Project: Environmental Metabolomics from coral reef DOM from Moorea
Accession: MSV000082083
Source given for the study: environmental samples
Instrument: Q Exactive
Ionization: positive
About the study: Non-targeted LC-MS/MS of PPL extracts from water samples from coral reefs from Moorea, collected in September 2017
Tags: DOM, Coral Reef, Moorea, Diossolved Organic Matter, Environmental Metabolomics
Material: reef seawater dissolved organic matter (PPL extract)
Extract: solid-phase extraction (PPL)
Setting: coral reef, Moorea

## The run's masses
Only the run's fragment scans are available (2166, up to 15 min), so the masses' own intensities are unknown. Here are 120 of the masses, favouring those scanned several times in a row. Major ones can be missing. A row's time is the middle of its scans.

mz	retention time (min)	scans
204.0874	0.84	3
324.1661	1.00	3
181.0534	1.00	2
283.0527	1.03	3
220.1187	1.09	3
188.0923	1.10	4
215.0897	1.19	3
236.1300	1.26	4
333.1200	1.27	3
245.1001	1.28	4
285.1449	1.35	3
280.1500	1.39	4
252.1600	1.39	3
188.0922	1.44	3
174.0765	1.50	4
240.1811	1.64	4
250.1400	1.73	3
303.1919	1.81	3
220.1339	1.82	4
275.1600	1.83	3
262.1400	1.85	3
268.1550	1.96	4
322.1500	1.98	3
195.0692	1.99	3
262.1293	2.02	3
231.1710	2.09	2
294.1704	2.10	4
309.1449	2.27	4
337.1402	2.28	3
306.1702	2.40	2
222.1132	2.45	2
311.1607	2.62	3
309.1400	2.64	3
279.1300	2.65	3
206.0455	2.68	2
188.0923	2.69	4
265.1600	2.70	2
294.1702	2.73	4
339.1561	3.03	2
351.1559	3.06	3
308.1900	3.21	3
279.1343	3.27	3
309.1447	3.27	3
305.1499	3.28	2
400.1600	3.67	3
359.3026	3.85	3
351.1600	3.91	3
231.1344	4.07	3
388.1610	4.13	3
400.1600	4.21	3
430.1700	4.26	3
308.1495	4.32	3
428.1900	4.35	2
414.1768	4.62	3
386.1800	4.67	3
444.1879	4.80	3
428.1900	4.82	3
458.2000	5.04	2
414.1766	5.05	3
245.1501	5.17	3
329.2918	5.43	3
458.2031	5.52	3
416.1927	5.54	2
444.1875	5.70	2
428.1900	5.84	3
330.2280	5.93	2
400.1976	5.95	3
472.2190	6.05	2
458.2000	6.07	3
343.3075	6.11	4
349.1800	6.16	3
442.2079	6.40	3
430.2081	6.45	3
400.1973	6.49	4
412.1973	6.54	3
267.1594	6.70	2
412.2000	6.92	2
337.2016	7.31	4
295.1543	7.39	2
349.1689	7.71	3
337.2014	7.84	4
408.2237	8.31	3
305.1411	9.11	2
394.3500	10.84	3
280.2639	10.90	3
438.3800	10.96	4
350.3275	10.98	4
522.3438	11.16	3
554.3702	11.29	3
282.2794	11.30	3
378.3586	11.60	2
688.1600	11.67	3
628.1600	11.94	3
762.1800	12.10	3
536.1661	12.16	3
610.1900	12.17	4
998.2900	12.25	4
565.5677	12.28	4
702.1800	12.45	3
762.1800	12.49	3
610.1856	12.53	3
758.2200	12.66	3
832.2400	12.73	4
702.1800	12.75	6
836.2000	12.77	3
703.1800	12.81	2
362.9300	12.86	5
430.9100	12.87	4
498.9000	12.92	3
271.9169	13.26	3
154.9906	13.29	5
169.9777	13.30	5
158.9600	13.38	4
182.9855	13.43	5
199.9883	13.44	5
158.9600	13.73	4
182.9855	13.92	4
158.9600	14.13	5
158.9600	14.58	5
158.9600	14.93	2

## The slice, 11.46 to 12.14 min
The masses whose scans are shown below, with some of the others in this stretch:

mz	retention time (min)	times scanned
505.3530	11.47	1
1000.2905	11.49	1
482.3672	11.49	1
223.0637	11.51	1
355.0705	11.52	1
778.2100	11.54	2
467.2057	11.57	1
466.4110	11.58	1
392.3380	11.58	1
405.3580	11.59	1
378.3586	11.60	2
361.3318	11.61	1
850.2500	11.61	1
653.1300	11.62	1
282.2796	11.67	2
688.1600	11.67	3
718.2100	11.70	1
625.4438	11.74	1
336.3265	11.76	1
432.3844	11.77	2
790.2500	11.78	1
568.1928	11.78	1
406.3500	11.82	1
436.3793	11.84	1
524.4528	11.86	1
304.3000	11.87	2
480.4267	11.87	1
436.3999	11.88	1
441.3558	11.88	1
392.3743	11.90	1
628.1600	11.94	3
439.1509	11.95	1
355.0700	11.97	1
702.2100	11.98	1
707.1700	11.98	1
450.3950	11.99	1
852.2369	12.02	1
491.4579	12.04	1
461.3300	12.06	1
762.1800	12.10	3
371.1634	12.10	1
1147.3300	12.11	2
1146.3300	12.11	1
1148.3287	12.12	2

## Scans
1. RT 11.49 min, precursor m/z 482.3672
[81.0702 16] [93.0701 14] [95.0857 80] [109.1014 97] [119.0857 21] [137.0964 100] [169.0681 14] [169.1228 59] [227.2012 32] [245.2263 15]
Formula only (level 4): C28H51NO3S, [M+H]+.
Peak formulas, by exact mass:
81.0702 C6H9+
93.0701 C7H9+
95.0857 C7H11+
109.1014 C8H13+
119.0857 C9H11+
137.0964 C9H13O+
169.0681 C9H13OS+
169.1228 C10H17O2+
227.2012 C14H27O2+
245.2263 C18H29+

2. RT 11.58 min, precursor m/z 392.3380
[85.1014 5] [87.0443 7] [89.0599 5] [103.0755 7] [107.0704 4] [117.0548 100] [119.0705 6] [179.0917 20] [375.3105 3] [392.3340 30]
Ion C21H46NO5+, likely [M+NH4]+ of C21H42O5; structure open.
Candidates for C21H42O5 [M+NH4]+, with the chance of each:
CCCCCCCCCCCCCCOCCOCCOCC(=O)OC (in silico), p=0.17
none of these, p=0.83
Peak formulas, by exact mass:
85.1014 C6H13+
87.0443 C4H7O2+
103.0755 C5H11O2+
107.0704 C4H11O3+
117.0548 C5H9O3+
119.0705 C5H11O3+
179.0917 C7H15O5+
392.3340 precursor

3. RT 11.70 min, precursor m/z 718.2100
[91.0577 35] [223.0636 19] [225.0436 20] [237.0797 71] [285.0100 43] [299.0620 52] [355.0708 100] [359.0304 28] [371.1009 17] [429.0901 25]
Likely siloxane background ion.

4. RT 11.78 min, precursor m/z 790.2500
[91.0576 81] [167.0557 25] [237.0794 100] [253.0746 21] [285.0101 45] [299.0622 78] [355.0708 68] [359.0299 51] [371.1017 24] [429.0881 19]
Likely siloxane background ion.

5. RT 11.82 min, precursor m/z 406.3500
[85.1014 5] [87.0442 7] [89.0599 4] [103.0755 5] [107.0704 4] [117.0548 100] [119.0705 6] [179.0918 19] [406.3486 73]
Low-mass fragments fit 119.0705 C5H11O3+, 117.0548 C5H9O3+, 103.0755 C5H11O2+, 87.0442 C4H7O2+.

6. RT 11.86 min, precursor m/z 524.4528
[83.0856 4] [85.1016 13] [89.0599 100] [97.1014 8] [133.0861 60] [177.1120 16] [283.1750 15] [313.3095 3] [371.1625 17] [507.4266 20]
[M+NH4]+ of C28H58O7; a weak lead is CCCCCCCCCCCCCCCCOCCOCCOCCOCCOCCOCCO or something close to it. Likely class: Organooxygen compounds.
Peak formulas, by exact mass:
85.1016 C6H13+
97.1014 C7H13+
283.1750 C12H27O7+
507.4266 C28H59O7+ loss of NH3

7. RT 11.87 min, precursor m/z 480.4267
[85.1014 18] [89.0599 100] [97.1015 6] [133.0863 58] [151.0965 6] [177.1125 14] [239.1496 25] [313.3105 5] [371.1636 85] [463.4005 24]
[M+NH4]+ of C26H54O6; a weak lead is 2-[2-[2-[2-(2-hexadecoxyethoxy)ethoxy]ethoxy]ethoxy]ethanol, CCCCCCCCCCCCCCCCOCCOCCOCCOCCOCCO or something close to it. Likely class: Organooxygen compounds.
Peak formulas, by exact mass:
85.1014 C6H13+
97.1015 C7H13+
151.0965 C6H15O4+
239.1496 C10H23O6+
463.4005 C26H55O6+ loss of NH3

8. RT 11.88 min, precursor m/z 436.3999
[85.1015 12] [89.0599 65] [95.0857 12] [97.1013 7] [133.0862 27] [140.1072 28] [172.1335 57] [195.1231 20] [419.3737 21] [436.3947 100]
Precursor loses NH3 to 419.3737. Low-mass fragments fit 172.1335 C9H18NO2+, 140.1072 C8H14NO+, 133.0862 C6H13O3+, 97.1013 C7H13+, 95.0857 C7H11+, 89.0599 C4H9O2+, 85.1015 C6H13+. Commonly read as 133.0862 (polyethylene glycol unit), 89.0599 (polyethylene glycol unit), though other structures fit.

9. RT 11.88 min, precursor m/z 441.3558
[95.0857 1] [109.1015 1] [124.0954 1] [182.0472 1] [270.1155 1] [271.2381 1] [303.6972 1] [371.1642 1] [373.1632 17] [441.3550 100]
Ion formula C24H50NaO5+; adduct and structure open. Another ion of the same compound would help confirm this.

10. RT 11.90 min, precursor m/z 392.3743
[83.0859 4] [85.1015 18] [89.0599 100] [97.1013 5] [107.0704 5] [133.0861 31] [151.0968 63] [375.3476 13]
Likely 2-[2-(2-hexadecoxyethoxy)ethoxy]ethanol, CCCCCCCCCCCCCCCCOCCOCCOCCO or a close isomer (C22H46O4, [M+NH4]+). Likely class: Organooxygen compounds.
Peak formulas, by exact mass:
85.1015 C6H13+
97.1013 C7H13+
107.0704 C4H11O3+
151.0968 C6H15O4+
375.3476 C22H47O4+ loss of NH3

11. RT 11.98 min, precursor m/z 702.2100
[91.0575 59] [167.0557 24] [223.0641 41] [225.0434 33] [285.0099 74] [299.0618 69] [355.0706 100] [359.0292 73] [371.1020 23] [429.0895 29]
Likely siloxane background ion.

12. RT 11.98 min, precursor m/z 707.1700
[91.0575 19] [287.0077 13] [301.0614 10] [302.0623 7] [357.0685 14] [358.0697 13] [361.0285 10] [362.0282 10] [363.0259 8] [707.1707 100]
Ranked ion formulas (unconfirmed): C30H35N4O12S2+ 0.13.

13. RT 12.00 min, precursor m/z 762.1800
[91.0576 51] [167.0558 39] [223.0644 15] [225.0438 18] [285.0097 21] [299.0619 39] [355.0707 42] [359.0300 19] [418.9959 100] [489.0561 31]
Likely siloxane background ion.

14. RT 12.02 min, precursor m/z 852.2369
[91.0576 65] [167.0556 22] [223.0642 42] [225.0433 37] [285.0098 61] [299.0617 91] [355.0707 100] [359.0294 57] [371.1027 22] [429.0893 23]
Likely siloxane background ion.

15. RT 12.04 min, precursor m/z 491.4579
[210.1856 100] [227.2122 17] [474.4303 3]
Ion formula C31H59N2O2+; adduct and structure open.
Peak formulas, by exact mass:
210.1856 C13H24NO+
227.2122 C13H27N2O+

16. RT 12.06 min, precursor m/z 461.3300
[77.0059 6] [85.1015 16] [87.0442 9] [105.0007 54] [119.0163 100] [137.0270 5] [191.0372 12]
Tentative composition C25H49O5S+. Likely class: Carboxylic acids and derivatives.
Peak formulas, by exact mass:
77.0059 C2H5OS+
85.1015 C6H13+
87.0442 C4H7O2+
105.0007 C3H5O2S+
119.0163 C4H7O2S+
137.0270 C4H9O3S+
191.0372 C7H11O4S+

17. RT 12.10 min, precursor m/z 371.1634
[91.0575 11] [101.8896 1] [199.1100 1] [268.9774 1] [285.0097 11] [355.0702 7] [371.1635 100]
Likely siloxane background ion.

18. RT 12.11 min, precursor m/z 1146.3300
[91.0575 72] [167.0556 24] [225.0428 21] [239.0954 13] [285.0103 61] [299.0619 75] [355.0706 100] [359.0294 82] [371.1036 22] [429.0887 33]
Likely siloxane background ion.

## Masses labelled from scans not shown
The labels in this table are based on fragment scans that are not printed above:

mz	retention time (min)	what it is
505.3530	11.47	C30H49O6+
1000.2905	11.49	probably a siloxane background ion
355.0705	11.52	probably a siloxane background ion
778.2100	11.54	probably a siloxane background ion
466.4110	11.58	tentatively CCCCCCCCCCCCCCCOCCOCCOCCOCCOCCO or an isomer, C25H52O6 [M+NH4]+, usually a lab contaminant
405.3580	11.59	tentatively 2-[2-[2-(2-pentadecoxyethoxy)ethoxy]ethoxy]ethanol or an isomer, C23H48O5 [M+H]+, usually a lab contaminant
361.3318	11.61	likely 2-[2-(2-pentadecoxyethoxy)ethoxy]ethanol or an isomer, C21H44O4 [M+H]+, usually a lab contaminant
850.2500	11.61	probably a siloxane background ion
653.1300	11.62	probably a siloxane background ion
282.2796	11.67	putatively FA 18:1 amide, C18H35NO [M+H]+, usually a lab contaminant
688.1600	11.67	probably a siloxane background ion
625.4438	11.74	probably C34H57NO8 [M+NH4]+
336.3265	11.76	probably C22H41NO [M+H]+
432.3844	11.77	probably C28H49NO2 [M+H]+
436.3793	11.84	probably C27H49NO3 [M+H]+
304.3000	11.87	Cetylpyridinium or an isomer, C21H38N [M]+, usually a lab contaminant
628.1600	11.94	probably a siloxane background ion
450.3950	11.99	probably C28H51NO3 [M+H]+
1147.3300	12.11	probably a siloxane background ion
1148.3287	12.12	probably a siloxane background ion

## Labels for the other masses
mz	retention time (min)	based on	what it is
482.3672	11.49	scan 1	probably C28H51NO3S [M+H]+
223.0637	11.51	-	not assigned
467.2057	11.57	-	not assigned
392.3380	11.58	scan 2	probably C21H42O5 [M+NH4]+
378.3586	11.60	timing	probably [M+NH4]+ of the molecule that gives 361.3318 (likely 2-[2-(2-pentadecoxyethoxy)ethoxy]ethanol or an isomer), usually a lab contaminant
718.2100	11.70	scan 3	probably a siloxane background ion
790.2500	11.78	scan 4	probably a siloxane background ion
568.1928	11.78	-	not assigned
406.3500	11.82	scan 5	not assigned
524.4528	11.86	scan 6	tentatively CCCCCCCCCCCCCCCCOCCOCCOCCOCCOCCOCCO or an isomer, C28H58O7 [M+NH4]+, usually a lab contaminant
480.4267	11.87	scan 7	tentatively 2-[2-[2-[2-(2-hexadecoxyethoxy)ethoxy]ethoxy]ethoxy]ethanol or an isomer, C26H54O6 [M+NH4]+, usually a lab contaminant
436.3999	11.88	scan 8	not assigned
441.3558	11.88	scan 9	probably C24H50NaO5+
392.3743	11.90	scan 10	likely 2-[2-(2-hexadecoxyethoxy)ethoxy]ethanol or an isomer, C22H46O4 [M+NH4]+, usually a lab contaminant
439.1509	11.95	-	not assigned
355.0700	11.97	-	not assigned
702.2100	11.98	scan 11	probably a siloxane background ion
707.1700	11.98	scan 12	not assigned
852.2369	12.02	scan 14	probably a siloxane background ion
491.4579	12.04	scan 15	C31H59N2O2+
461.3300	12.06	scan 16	tentatively C25H49O5S+
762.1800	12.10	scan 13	probably a siloxane background ion
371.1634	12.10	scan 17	probably a siloxane background ion
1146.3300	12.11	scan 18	probably a siloxane background ion

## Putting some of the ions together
- At 11.61 min, 2 masses probably come from one molecule, likely 2-[2-(2-pentadecoxyethoxy)ethoxy]ethanol or an isomer (C21H44O4), usually a lab contaminant: 361.3318 [M+H]+ and 378.3586 [M+NH4]+.